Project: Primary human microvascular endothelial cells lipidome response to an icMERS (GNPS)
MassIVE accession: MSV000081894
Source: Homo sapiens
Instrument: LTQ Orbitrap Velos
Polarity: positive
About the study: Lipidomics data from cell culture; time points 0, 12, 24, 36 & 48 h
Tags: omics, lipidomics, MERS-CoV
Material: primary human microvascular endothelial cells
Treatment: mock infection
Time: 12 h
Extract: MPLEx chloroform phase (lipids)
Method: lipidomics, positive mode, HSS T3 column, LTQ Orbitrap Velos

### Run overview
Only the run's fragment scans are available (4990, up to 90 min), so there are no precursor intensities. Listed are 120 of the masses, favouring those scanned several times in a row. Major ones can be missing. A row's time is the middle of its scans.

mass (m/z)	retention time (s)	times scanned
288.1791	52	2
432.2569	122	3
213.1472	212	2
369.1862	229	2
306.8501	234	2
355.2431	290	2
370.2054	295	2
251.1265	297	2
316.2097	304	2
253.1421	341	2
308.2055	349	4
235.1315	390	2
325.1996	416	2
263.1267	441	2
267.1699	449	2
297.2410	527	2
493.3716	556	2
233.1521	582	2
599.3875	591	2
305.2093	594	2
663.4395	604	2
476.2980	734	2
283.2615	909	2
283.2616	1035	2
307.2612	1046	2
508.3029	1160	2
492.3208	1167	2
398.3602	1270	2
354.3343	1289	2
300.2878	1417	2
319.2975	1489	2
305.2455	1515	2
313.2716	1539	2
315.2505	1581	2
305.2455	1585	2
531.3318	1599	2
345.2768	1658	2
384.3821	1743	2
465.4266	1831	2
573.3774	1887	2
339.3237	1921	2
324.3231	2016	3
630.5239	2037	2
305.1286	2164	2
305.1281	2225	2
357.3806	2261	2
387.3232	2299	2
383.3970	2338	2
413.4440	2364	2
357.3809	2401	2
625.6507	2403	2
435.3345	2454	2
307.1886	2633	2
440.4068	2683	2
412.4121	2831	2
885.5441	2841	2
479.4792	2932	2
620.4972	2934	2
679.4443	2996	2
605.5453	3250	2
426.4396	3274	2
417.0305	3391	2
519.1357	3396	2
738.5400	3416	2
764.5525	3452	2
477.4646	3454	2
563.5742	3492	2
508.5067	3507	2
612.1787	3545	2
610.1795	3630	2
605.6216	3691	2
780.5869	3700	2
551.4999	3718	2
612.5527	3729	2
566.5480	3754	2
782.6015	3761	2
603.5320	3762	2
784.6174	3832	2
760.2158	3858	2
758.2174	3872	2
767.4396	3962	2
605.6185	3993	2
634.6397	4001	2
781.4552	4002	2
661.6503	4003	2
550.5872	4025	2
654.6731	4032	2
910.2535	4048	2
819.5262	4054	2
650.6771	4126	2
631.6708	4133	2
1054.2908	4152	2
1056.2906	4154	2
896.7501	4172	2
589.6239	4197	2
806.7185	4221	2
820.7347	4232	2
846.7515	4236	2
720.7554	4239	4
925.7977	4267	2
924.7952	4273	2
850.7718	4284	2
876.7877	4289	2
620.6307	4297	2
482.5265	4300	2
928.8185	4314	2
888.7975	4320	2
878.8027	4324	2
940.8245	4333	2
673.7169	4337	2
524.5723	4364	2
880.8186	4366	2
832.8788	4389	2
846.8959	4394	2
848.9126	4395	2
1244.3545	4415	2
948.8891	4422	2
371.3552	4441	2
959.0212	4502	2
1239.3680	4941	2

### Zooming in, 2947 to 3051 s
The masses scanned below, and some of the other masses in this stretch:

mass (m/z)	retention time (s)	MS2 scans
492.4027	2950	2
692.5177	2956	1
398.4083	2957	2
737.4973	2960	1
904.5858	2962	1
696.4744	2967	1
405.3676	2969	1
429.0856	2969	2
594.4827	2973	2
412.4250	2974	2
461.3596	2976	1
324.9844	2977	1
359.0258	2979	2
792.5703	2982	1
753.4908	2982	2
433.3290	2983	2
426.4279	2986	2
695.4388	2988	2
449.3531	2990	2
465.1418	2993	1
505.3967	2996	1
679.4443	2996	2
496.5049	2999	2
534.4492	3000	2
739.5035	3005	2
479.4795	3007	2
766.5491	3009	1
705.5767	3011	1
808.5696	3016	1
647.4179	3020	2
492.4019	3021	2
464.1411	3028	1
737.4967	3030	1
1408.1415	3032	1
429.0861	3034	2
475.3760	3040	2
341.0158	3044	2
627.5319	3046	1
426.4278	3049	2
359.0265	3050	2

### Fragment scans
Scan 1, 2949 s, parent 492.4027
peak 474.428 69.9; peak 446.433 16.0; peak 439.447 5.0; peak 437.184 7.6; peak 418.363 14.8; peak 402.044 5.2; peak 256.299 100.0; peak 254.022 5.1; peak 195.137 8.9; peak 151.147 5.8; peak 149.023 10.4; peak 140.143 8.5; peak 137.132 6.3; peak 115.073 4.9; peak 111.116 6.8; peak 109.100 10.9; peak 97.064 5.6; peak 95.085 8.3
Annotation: Small ions: 151.147 C11H19+, 140.143 C9H18N+, 137.132 C10H17+, 111.116 C8H15+, 109.100 C8H13+, 95.085 C7H11+. No formula scored well. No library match.

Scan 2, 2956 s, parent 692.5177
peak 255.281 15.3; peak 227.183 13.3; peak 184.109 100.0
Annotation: Ion formula probably C37H75NO8P+. (p = 0.52).
Peak assignments:
184.109 = C6H19NO3P+

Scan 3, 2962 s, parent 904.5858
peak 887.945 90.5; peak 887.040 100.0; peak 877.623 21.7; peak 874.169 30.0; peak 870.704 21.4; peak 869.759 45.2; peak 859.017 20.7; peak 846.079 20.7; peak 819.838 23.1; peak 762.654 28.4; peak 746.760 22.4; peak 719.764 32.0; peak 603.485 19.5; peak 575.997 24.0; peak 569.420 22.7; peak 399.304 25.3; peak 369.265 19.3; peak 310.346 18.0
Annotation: Ion formula probably C47H87NO13P+. Some main peaks are unassigned, so the spectrum may be mixed.

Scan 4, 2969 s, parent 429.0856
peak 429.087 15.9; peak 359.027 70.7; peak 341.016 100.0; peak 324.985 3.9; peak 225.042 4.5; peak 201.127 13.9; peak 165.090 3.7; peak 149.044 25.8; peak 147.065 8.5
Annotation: Reads as siloxane background ion. (p = 0.95)

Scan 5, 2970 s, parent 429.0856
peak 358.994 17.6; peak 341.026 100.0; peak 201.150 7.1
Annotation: Reads as siloxane background ion. A better scan would help confirm this. (p = 0.93)

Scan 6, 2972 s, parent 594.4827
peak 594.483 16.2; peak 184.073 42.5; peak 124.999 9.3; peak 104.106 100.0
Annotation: Composition C32H69NO6P+; not identified further. (p = 1.00).
Peak assignments:
104.106 = C5H14NO+
124.999 = C2H6O4P+
184.073 = C5H15NO4P+
594.483 = C32H69NO6P+ (precursor)

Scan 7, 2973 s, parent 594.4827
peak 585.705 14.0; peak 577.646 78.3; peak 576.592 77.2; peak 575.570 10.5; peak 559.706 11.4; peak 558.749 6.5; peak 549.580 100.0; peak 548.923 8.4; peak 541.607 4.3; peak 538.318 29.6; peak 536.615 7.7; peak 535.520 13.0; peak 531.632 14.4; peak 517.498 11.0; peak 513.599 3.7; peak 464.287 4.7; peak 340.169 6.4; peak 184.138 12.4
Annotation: Composition C32H69NO6P+; not identified further. A better scan would help confirm this. Some main peaks are unassigned, so the spectrum may be mixed.

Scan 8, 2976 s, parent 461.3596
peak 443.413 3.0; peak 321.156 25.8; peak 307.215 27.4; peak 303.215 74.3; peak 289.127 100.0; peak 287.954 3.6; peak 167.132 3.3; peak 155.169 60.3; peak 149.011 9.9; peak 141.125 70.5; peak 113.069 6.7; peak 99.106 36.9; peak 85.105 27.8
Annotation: Ion formula probably C29H49O4+. A better scan would help confirm this. Some main peaks are unassigned, so the spectrum may be mixed.

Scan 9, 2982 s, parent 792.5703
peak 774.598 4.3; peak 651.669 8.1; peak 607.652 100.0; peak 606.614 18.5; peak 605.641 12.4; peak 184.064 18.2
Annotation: Ion formula probably C42H83NO10P+. Some main peaks are unassigned, so the spectrum may be mixed.

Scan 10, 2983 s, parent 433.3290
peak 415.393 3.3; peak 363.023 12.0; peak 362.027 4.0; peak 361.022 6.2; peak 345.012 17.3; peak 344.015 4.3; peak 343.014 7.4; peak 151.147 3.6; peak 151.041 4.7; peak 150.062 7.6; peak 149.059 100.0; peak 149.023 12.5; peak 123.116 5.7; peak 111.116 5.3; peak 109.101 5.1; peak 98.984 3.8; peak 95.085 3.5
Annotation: Ion formula probably C27H45O4+. (p = 0.51).
Peak assignments:
109.101 = C8H13+
111.116 = C8H15+
123.116 = C9H15+
149.023 = C8H5O3+
149.059 = C9H9O2+

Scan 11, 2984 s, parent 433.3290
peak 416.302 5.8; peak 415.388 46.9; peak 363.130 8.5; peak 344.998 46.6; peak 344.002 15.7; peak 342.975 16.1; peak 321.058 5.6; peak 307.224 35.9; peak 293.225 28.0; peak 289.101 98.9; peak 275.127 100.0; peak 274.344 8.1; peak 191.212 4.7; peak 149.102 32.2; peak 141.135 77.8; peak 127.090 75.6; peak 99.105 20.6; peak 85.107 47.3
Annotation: Ion formula probably C27H45O4+. A better scan would help confirm this.

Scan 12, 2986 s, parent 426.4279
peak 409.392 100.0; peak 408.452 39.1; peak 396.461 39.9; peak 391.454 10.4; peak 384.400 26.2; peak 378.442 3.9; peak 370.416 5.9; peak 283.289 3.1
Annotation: Composition C27H56NO2+; not identified further. A better scan would help confirm this.

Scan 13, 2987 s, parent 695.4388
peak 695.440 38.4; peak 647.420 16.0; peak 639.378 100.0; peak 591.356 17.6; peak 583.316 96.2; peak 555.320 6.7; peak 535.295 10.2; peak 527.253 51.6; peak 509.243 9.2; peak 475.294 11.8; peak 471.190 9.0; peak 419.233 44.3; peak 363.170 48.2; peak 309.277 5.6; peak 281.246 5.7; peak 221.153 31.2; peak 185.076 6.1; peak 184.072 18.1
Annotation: Mass differences fit C4H8 to 639.378. Candidate ion formulas, none certain: C42H64O6P+, score 0.31. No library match.

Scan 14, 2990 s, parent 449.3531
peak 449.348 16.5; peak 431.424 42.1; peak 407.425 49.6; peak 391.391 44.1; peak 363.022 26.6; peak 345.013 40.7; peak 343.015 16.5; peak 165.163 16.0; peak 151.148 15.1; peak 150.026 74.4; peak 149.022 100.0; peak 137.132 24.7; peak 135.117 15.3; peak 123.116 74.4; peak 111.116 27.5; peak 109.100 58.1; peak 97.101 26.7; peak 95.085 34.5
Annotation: Small ions: 165.163 C12H21+, 151.148 C11H19+, 137.132 C10H17+, 135.117 C10H15+, 123.116 C9H15+, 111.116 C8H15+, 109.100 C8H13+, 97.101 C7H13+, 95.085 C7H11+. No formula scored well. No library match.

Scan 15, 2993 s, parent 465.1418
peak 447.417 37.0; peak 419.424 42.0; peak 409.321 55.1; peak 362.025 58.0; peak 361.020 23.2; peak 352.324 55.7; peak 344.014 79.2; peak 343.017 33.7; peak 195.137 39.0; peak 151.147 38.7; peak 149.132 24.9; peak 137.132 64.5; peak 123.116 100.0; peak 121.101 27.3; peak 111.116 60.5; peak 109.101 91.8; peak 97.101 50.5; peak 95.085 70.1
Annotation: Small ions: 151.147 C11H19+, 149.132 C11H17+, 137.132 C10H17+, 123.116 C9H15+, 121.101 C9H13+, 111.116 C8H15+, 109.101 C8H13+, 97.101 C7H13+, 95.085 C7H11+. No formula scored well. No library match.

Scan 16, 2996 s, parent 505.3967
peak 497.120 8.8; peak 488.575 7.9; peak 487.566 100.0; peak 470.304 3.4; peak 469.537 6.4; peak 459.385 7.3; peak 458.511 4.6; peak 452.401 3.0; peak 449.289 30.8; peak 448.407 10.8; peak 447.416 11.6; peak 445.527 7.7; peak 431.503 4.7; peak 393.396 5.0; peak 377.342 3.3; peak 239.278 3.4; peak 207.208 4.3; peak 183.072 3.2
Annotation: Ion formula probably C30H53N2O4+. A better scan would help confirm this.

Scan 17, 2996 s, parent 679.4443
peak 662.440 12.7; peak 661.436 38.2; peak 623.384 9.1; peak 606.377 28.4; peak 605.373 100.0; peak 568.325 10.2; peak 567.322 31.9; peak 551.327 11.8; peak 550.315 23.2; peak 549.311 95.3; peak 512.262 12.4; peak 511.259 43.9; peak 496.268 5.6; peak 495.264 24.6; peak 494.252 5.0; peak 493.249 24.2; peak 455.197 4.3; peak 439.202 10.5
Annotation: Ion formula probably C42H64O5P+. (p = 0.51).
Peak assignments:
439.202 = C26H32O4P+
455.197 = C26H32O5P+
493.249 = C30H38O4P+
495.264 = C30H40O4P+
511.259 = C30H40O5P+
549.311 = C34H46O4P+
551.327 = C34H48O4P+
567.322 = C34H48O5P+
605.373 = C38H54O4P+
623.384 = C38H56O5P+
661.436 = C42H62O4P+

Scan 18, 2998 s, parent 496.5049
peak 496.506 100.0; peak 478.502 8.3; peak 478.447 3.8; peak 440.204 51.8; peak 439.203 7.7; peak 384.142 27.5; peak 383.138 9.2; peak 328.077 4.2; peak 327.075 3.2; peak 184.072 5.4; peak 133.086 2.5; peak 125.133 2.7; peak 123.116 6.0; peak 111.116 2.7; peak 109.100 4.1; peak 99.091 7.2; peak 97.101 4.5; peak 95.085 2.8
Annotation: Ion formula probably C32H66NO2+. A better scan would help confirm this.

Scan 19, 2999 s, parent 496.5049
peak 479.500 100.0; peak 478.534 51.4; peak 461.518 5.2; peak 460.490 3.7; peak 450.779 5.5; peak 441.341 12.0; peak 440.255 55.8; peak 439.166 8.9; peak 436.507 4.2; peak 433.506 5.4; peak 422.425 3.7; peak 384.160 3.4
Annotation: Ion formula probably C32H66NO2+. A better scan would help confirm this. Some main peaks are unassigned, so the spectrum may be mixed.

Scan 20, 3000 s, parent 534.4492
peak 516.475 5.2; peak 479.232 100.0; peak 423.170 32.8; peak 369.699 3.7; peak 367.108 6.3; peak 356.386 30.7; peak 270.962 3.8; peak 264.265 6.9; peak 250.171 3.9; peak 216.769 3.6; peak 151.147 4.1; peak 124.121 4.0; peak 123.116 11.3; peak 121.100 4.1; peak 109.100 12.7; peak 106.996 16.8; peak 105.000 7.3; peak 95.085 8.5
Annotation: Small ions: 123.116 C9H15+, 109.100 C8H13+, 95.085 C7H11+. No formula scored well. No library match.

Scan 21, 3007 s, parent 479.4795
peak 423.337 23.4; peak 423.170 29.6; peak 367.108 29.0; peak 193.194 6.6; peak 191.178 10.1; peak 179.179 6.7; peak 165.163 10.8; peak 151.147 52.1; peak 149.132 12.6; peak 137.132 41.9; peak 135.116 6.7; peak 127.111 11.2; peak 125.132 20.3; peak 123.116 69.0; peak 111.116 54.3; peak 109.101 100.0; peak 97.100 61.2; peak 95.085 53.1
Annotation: Ion formula probably C32H63O2+. A better scan would help confirm this. (p = 0.78).
Peak assignments:
95.085 = C7H11+
97.100 = C7H13+
109.101 = C8H13+
111.116 = C8H15+
123.116 = C9H15+
125.132 = C9H17+
127.111 = C8H15O+
135.116 = C10H15+
137.132 = C10H17+
149.132 = C11H17+
151.147 = C11H19+
165.163 = C12H21+
179.179 = C13H23+
191.178 = C14H23+
193.194 = C14H25+

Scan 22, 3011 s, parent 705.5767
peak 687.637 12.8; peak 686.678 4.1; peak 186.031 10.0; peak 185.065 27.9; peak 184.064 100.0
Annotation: Ion formula probably C40H82O7P+. A better scan would help confirm this. (p = 0.56)

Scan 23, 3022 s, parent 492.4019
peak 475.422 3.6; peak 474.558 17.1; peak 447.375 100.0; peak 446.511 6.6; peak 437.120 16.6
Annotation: Ion formula probably C30H54NO4+. A better scan would help confirm this.

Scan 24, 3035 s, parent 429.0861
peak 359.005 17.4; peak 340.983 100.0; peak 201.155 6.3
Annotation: Reads as siloxane background ion. A better scan would help confirm this. (p = 0.93)

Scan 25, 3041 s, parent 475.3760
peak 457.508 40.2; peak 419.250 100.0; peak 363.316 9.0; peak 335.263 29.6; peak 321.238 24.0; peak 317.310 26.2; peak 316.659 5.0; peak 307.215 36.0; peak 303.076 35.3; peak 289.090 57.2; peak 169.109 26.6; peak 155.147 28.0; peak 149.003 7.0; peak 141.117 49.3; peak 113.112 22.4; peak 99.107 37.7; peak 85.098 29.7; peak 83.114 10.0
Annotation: Ion formula probably C30H51O4+. A better scan would help confirm this. Some main peaks are unassigned, so the spectrum may be mixed.

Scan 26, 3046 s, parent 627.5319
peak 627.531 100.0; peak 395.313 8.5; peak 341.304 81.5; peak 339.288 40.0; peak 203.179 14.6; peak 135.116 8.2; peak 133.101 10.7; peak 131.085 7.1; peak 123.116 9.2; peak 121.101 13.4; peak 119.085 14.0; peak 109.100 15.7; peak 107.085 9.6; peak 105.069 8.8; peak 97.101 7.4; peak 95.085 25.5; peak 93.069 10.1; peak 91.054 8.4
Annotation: Ion formula probably C41H71O4+. (p = 0.75).
Peak assignments:
91.054 = C7H7+
93.069 = C7H9+
95.085 = C7H11+
97.101 = C7H13+
105.069 = C8H9+
107.085 = C8H11+
109.100 = C8H13+
119.085 = C9H11+
121.101 = C9H13+
123.116 = C9H15+
131.085 = C10H11+
133.101 = C10H13+
135.116 = C10H15+
203.179 = C15H23+
339.288 = C21H39O3+
341.304 = C21H41O3+
395.313 = C24H43O4+
627.531 = C41H71O4+ (precursor)

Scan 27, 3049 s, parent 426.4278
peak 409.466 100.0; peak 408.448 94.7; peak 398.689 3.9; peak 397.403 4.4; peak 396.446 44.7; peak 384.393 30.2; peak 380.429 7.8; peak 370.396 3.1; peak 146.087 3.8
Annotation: Ion formula probably C27H56NO2+. Some main peaks are unassigned, so the spectrum may be mixed.

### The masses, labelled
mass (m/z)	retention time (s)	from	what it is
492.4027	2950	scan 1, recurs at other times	unknown (perhaps background, or a peak's tail)
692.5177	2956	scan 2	tentatively C37H75NO8P+
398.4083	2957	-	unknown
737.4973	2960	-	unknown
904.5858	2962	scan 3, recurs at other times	tentatively C47H87NO13P+ (the spectrum may be mixed) (perhaps background, or a peak's tail)
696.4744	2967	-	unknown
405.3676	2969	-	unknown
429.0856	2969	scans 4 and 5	probably a siloxane background ion
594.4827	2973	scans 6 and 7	C32H69NO6P+
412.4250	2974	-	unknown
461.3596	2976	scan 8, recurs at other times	tentatively C29H49O4+ (the spectrum may be mixed) (perhaps background, or a peak's tail)
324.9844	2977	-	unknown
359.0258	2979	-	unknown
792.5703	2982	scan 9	tentatively C42H83NO10P+ (the spectrum may be mixed)
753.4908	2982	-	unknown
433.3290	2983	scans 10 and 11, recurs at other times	tentatively C27H45O4+ (perhaps background, or a peak's tail)
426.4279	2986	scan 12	probably C27H56NO2+
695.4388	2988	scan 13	unknown
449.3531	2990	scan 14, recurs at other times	unknown (perhaps background, or a peak's tail)
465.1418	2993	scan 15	unknown
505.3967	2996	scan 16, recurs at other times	tentatively C30H53N2O4+ (perhaps background, or a peak's tail)
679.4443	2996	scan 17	tentatively C42H64O5P+
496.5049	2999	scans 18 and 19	tentatively C32H66NO2+
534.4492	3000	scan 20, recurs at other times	unknown (perhaps background, or a peak's tail)
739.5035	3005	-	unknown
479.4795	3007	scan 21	tentatively C32H63O2+
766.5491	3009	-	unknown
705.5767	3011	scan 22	tentatively C40H82O7P+
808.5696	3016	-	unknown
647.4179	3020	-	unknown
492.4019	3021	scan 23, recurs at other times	tentatively C30H54NO4+ (perhaps background, or a peak's tail)
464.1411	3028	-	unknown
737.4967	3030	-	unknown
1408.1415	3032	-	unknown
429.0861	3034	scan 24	probably a siloxane background ion
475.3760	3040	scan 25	tentatively C30H51O4+ (the spectrum may be mixed)
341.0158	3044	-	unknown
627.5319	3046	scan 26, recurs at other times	tentatively C41H71O4+ (perhaps background, or a peak's tail)
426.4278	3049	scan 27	tentatively C27H56NO2+ (the spectrum may be mixed)
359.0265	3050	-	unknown